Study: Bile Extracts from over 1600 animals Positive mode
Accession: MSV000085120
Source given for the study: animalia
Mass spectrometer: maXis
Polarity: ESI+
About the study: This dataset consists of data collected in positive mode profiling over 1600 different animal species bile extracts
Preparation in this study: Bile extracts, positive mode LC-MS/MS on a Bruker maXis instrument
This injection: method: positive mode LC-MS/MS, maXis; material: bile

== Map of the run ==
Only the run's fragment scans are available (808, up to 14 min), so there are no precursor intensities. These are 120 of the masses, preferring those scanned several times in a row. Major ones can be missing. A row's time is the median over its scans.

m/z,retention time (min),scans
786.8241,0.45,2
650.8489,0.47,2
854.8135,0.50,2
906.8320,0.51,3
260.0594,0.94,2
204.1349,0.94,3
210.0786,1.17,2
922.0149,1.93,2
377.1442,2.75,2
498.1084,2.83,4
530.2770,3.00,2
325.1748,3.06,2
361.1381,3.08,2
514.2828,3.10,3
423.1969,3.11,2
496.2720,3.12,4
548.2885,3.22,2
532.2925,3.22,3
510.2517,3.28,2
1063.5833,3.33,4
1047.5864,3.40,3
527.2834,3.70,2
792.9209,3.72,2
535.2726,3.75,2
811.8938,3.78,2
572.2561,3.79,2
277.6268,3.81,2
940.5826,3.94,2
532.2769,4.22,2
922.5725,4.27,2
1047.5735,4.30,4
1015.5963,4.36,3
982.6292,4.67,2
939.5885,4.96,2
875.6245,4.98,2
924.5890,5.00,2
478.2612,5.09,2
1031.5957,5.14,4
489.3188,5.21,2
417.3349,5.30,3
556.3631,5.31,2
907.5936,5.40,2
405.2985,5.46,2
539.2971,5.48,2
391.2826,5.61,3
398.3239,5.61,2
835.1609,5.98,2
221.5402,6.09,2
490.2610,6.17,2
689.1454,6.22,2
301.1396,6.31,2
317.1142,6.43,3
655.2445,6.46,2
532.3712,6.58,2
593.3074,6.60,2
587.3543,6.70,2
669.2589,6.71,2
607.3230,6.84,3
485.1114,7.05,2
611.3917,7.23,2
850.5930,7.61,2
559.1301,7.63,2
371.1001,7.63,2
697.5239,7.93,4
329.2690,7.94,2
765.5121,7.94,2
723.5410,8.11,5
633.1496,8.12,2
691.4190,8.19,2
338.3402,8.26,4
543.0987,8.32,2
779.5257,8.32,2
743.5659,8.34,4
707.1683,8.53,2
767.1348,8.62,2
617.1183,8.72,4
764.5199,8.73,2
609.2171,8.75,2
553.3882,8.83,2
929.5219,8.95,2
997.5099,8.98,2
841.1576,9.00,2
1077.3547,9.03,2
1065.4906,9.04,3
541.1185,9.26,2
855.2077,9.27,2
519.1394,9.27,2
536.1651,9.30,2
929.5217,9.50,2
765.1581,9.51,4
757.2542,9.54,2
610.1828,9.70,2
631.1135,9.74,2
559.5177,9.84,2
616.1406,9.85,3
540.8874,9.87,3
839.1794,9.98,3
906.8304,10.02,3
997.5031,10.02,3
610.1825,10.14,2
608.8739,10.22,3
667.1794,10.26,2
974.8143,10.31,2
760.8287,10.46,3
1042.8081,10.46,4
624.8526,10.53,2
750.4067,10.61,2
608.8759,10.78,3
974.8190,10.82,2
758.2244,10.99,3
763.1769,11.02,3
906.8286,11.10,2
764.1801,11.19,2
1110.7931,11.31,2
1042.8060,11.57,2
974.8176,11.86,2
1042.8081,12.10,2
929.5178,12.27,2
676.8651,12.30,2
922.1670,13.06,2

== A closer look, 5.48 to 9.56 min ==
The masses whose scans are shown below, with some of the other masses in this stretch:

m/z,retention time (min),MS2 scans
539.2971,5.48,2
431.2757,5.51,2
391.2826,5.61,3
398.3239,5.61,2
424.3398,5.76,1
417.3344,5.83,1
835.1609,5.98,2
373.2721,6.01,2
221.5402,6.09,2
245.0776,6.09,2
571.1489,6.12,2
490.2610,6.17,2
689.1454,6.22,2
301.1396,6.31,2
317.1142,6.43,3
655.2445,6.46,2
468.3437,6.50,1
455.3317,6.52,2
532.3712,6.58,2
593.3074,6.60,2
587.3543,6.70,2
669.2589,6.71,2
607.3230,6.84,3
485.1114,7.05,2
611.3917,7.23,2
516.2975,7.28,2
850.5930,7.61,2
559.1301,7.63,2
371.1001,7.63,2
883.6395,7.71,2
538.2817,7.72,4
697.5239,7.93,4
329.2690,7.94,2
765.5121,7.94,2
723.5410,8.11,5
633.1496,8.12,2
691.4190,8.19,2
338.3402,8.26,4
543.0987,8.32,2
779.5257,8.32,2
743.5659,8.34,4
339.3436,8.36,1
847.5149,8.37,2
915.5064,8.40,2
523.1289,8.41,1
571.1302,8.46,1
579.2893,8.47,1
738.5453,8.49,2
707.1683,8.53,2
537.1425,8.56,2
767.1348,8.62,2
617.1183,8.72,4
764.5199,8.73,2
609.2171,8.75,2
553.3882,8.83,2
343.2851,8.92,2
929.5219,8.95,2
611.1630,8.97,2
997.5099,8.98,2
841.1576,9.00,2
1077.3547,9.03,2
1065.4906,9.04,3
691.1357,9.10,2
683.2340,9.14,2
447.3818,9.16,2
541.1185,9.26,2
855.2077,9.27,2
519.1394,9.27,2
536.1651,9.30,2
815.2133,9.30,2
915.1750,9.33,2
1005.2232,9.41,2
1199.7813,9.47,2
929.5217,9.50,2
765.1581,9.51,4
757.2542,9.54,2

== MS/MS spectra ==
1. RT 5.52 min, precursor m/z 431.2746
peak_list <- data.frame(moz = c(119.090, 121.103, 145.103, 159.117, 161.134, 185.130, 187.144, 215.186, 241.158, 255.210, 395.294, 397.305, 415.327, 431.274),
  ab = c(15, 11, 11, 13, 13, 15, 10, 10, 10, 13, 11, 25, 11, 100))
Best ion formula, uncertain: C24H40NaO5+. A better scan would help confirm this.

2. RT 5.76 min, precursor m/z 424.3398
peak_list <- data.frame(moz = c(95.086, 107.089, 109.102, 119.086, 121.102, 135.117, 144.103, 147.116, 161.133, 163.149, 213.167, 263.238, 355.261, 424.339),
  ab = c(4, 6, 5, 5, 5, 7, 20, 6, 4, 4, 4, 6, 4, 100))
The ion is C25H46NO4+.
Assigned peaks: m/z 95.086 C7H11+ | m/z 109.102 C8H13+ | m/z 119.086 C9H11+ | m/z 121.102 C9H13+ | m/z 135.117 C10H15+ | m/z 144.103 C7H14NO2+ | m/z 161.133 C12H17+ | m/z 163.149 C12H19+ | m/z 263.238 C18H31O+ | m/z 424.339 precursor

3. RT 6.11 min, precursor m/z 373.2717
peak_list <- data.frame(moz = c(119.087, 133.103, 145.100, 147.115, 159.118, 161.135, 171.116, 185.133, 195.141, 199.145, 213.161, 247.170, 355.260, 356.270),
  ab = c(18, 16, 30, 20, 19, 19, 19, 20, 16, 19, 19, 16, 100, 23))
The ion is C24H37O3+.

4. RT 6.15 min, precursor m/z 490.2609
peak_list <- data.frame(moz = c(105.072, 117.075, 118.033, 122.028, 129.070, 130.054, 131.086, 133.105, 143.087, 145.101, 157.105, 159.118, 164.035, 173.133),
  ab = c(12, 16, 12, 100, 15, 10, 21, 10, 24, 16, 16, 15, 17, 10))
Small ions: 173.133 C13H17+, 159.118 C12H15+, 145.101 C11H13+, 131.086 C10H11+, 129.070 C10H9+. No confident formula. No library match.

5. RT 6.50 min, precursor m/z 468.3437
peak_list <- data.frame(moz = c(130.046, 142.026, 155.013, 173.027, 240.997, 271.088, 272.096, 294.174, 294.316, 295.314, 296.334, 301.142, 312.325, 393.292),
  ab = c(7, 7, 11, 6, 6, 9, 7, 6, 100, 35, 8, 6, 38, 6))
The ion is C23H51NO6P+.
Assigned peaks: m/z 142.026 C2H9NO4P+ | m/z 294.316 C20H40N+ | m/z 312.325 C20H42NO+

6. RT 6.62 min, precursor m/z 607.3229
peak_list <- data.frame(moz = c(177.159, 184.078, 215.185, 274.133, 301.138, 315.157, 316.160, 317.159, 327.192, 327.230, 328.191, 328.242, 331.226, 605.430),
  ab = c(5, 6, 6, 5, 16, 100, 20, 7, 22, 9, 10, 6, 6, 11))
Best ion formula, uncertain: C34H48NaO8+.
Assigned peaks: m/z 315.157 C17H24NaO4+ | m/z 327.192 C19H28NaO3+

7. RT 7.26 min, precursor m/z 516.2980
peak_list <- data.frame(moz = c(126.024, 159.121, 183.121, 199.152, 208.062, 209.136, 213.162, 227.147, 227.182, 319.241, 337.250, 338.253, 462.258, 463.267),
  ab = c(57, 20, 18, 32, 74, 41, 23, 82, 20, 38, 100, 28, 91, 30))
The ion is C26H46NO7S+. Likely class: Steroids and steroid derivatives.
Assigned peaks: m/z 159.121 C9H19S+ | m/z 183.121 C11H19S+ | m/z 199.152 C12H23S+ | m/z 208.062 C10H10NO4+ | m/z 209.136 C13H21S+ | m/z 227.147 C13H23OS+ | m/z 227.182 C14H27S+ | m/z 319.241 C24H31+

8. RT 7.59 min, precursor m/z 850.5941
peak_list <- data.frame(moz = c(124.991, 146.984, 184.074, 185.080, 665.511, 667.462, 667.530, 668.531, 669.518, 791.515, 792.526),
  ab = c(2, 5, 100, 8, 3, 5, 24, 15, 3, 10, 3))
Likely formula C48H84NO9P ([M+H]+, ion C48H85NO9P+).
Assigned peaks: m/z 146.984 C4H4O4P+ | m/z 184.074 C5H15NO4P+

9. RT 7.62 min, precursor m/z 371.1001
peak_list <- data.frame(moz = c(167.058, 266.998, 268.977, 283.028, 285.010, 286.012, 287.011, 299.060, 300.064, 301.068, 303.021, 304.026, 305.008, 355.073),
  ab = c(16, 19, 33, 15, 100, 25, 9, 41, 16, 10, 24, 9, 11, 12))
Likely siloxane background ion.

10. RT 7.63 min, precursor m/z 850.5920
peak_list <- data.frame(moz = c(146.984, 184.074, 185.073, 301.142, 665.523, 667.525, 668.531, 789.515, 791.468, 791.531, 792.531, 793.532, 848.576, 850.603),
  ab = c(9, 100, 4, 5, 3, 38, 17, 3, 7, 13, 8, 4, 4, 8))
Likely the lipid PC 40:6;O (C48H84NO9P, [M+H]+).
Assigned peaks: m/z 146.984 C4H4O4P+ | m/z 184.074 C5H15NO4P+ | m/z 850.603 precursor

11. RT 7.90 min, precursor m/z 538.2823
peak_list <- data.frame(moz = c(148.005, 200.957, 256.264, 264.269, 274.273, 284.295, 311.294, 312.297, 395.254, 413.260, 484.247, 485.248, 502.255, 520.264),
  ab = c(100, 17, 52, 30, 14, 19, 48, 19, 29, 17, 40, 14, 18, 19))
Tentatively Taurocholic acid, CC(CCC(=O)NCCS(=O)(=O)O)C1CCC2C3C(O)CC4CC(O)CCC4(C)C3CC(O)C12C or a related isomer (C26H45NO7S, [M+Na]+).
Assigned peaks: m/z 148.005 C2H7NNaO3S+ | m/z 256.264 C16H34NO+ | m/z 264.269 C18H34N+ | m/z 274.273 C16H36NO2+ | m/z 284.295 C18H38NO+ | m/z 311.294 C20H39O2+

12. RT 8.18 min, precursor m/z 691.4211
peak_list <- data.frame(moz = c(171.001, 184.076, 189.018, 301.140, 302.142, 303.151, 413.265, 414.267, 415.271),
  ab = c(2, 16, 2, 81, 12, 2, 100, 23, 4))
Likely formula C40H60O8 ([M+Na]+, ion C40H60NaO8+).
Assigned peaks: m/z 301.140 C16H22NaO4+ | m/z 413.265 C24H38NaO4+

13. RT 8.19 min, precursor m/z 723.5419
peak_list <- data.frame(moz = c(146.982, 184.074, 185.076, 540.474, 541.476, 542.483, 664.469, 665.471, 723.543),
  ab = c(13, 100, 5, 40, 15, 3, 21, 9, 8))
Best ion formula, uncertain: C39H77N2NaO6P+.
Assigned peaks: m/z 146.982 C2H5NaO4P+ | m/z 664.469 C36H68NNaO6P+ loss of C3H9N | m/z 723.543 precursor

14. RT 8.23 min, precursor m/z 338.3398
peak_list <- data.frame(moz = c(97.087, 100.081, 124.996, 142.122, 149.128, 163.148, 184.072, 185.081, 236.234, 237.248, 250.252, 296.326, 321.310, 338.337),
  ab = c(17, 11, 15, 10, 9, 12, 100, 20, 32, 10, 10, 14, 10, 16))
No confident formula. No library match.

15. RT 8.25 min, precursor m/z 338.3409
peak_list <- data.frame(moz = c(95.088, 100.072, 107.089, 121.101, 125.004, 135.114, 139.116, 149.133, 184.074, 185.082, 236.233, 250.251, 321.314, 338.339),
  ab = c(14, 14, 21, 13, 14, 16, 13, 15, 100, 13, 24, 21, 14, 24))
Losses from the precursor: NH3 to 321.314. No confident formula. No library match.

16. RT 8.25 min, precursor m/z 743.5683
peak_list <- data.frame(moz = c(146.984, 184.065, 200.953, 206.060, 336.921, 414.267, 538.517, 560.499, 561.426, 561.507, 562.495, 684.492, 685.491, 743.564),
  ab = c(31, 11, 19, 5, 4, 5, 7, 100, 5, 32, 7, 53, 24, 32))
Likely the lipid SM 34:0;O3 (C39H81N2O7P, [M+Na]+).
Assigned peaks: m/z 146.984 C4H4O4P+ | m/z 538.517 C34H68NO3+ | m/z 684.492 C36H72NNaO7P+ loss of C3H9N | m/z 685.491 C35H71N2NaO7P+ loss of C4H10 | m/z 743.564 precursor

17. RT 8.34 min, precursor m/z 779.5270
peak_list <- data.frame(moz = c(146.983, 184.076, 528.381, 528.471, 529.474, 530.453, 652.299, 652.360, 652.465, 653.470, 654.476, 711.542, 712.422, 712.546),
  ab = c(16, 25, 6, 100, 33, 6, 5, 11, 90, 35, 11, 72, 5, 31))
Best ion formula, uncertain: C41H77N2NaO8P+. This ion alone may not settle the call.
Assigned peaks: m/z 146.983 C4H4O4P+ | m/z 184.076 C12H10NO+ | m/z 652.465 C35H68NNaO6P+

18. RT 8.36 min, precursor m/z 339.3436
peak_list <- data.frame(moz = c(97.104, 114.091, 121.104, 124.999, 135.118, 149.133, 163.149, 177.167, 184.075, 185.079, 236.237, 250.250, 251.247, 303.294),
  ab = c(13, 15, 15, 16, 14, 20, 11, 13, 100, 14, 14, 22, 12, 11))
Small ions: 135.118 C10H15+. No confident formula. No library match.

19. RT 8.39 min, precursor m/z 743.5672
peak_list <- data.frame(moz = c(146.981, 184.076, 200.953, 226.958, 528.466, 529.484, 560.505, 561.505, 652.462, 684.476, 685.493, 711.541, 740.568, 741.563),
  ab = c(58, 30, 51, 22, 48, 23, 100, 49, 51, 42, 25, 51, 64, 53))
Best ion formula, uncertain: C39H81N2NaO7P+. A better scan would help confirm this.

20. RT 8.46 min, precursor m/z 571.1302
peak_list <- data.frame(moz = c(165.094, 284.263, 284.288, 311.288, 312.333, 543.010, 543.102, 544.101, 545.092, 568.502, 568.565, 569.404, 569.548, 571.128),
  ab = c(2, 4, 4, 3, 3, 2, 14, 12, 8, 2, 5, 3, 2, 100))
Losses from the precursor: C2H4 to 543.102. No confident formula. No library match.

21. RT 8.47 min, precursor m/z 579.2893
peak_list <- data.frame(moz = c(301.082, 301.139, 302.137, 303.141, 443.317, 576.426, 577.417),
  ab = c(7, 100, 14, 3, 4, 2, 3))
Best ion formula, uncertain: C32H44NaO8+. A better scan would help confirm this.

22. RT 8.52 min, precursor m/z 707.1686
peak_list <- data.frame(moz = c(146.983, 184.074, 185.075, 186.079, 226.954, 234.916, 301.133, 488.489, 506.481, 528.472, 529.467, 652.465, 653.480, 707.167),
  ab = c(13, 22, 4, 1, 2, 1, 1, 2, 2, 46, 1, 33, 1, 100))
Likely siloxane background ion. A better scan would help confirm this.

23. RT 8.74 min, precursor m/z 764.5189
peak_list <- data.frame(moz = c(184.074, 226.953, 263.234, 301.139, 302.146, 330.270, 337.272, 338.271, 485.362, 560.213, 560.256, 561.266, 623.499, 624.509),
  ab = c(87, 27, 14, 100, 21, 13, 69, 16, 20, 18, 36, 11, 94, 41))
The ion is C43H75NO8P+.
Assigned peaks: m/z 184.074 C5H15NO4P+ | m/z 301.139 C11H26O7P+ | m/z 337.272 C21H37O3+ | m/z 338.271 C20H36NO3+

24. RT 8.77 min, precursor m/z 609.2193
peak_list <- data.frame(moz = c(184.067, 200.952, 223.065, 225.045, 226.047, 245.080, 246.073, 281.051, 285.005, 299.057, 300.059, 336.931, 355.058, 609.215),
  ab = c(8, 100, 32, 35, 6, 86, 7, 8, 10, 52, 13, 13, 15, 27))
Likely siloxane background ion. A better scan would help confirm this.

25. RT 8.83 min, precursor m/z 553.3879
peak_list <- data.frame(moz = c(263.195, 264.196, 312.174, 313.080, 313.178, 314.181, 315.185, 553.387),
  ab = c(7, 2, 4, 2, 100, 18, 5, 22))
The ion is C30H58NaO5S+. This ion alone may not settle the call.

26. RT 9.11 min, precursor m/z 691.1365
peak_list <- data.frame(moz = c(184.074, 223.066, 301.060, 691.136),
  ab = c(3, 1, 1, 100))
Likely inorganic or metal-containing ion. A better scan would help confirm this.

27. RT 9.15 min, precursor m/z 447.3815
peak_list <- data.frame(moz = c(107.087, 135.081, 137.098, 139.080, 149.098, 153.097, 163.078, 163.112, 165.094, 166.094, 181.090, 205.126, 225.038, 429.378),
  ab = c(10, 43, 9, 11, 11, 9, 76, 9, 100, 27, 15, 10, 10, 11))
The ion is C29H51O3+. A better scan would help confirm this. Much of the strong signal is not assigned to this ion.

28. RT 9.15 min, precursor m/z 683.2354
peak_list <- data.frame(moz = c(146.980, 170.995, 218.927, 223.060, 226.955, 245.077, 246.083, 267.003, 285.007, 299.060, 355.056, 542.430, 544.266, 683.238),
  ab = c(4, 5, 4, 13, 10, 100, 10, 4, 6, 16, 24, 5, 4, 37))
Likely siloxane background ion. A better scan would help confirm this.

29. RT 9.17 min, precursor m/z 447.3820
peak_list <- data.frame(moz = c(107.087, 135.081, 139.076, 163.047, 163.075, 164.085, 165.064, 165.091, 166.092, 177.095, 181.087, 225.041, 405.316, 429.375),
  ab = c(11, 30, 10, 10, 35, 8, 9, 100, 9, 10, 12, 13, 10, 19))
Likely formula C29H50O3 ([M+H]+, ion C29H51O3+). Likely class: Prenol lipids.
Assigned peaks: m/z 107.087 C8H11+ | m/z 135.081 C9H11O+ | m/z 139.076 C8H11O2+ | m/z 163.075 C10H11O2+ | m/z 165.091 C10H13O2+ | m/z 181.087 C10H13O3+ | m/z 429.375 C29H49O2+ loss of H2O
Ranked candidates for C29H50O3 [M+H]+: 50% Tocopherylquinone, CC1=C(C)C(=O)C(CCC(C)(O)CCCC(C)CCCC(C)CCCC(C)C)=C(C)C1=O | 6% CC1=C(C)C(=O)C2(CCC(C)CCCC(C)CCCC(C)CCCC(C)C)OC2(C)C1=O | 6% CC1=C(C)C2=C(CCC(C)(CCCC(C)CCCC(C)CCCC(C)C)O2)C(C)(O)C1=O | 5% Cc1c(O)c(C)c2c(c1CO)OC(C)(CCCC(C)CCCC(C)CCCC(C)C)CC2 | 4% CC1=C(C)C(C)(O)C(=O)C2=C1OC(C)(CCCC(C)CCCC(C)CCCC(C)C)CC2 | 29% not listed

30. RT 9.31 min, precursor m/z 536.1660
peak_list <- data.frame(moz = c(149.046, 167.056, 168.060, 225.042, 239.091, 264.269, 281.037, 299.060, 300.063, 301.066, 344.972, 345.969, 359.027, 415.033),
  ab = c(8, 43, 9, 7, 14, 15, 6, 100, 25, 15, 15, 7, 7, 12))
Likely siloxane background ion. A better scan would help confirm this.

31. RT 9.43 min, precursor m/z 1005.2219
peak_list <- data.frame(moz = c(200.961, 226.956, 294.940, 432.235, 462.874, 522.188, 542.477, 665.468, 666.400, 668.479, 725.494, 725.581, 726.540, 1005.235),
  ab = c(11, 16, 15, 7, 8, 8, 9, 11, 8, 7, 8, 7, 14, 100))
Likely siloxane background ion. A better scan would help confirm this.

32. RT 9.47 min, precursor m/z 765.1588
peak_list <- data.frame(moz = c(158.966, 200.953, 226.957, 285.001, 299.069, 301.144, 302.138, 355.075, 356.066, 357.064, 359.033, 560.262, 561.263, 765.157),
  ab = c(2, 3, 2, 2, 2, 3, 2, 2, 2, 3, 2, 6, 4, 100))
Likely siloxane background ion. A better scan would help confirm this.

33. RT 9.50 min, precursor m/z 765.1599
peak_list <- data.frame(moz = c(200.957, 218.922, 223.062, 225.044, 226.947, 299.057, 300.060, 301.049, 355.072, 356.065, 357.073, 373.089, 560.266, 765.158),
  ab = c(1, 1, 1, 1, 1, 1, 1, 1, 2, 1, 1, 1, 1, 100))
Likely siloxane background ion. A better scan would help confirm this.

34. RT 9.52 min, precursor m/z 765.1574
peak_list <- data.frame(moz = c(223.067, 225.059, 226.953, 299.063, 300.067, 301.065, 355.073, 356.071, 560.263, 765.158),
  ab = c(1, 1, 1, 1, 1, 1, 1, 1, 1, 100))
Likely siloxane background ion. A better scan would help confirm this.

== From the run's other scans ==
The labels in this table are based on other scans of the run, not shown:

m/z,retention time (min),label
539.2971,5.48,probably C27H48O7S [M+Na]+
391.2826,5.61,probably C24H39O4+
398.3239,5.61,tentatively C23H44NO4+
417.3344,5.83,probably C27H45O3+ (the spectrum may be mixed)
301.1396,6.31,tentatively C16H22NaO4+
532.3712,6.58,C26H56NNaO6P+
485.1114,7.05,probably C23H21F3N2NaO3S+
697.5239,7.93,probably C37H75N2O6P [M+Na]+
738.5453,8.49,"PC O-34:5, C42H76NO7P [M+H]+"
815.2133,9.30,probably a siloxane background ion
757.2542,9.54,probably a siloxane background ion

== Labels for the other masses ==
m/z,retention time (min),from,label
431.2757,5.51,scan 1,tentatively C24H40NaO5+
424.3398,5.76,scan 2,C25H46NO4+
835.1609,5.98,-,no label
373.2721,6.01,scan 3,probably C24H37O3+
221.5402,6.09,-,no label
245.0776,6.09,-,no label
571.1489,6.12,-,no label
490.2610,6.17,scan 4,no label
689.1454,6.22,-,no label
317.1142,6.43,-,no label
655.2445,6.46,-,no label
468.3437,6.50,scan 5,C23H51NO6P+
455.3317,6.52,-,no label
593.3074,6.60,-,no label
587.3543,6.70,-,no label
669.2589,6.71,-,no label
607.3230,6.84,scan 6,tentatively C34H48NaO8+
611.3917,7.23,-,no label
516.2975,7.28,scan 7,C26H46NO7S+
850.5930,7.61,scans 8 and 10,"likely PC 40:6;O, C48H84NO9P [M+H]+"
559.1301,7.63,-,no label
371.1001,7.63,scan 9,probably a siloxane background ion
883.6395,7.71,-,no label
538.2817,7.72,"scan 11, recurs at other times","tentatively Taurocholic acid or an isomer, C26H45NO7S [M+Na]+ (perhaps background, or a peak's tail)"
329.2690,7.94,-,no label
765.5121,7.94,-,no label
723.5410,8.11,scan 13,tentatively C39H77N2NaO6P+
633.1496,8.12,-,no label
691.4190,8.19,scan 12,probably C40H60O8 [M+Na]+
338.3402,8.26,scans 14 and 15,no label
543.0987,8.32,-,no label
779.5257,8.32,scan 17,tentatively C41H77N2NaO8P+
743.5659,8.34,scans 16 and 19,"likely SM 34:0;O3, C39H81N2O7P [M+Na]+"
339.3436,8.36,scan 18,no label
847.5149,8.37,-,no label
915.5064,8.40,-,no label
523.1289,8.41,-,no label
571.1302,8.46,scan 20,no label
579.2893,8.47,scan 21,tentatively C32H44NaO8+
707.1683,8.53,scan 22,probably a siloxane background ion
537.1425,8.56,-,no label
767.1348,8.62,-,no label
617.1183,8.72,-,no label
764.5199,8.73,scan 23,C43H75NO8P+
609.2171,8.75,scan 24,probably a siloxane background ion
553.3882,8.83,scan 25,probably C30H58NaO5S+
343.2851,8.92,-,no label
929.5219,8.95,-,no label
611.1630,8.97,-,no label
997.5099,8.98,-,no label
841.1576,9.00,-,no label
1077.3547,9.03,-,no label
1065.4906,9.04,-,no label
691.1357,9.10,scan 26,probably an inorganic or metal-containing ion
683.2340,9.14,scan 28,probably a siloxane background ion
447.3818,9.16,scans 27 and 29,probably C29H50O3 [M+H]+
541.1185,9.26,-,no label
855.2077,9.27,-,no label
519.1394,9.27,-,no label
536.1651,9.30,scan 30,probably a siloxane background ion
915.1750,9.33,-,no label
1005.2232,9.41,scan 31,probably a siloxane background ion
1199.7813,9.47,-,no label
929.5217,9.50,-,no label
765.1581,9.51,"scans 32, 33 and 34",probably a siloxane background ion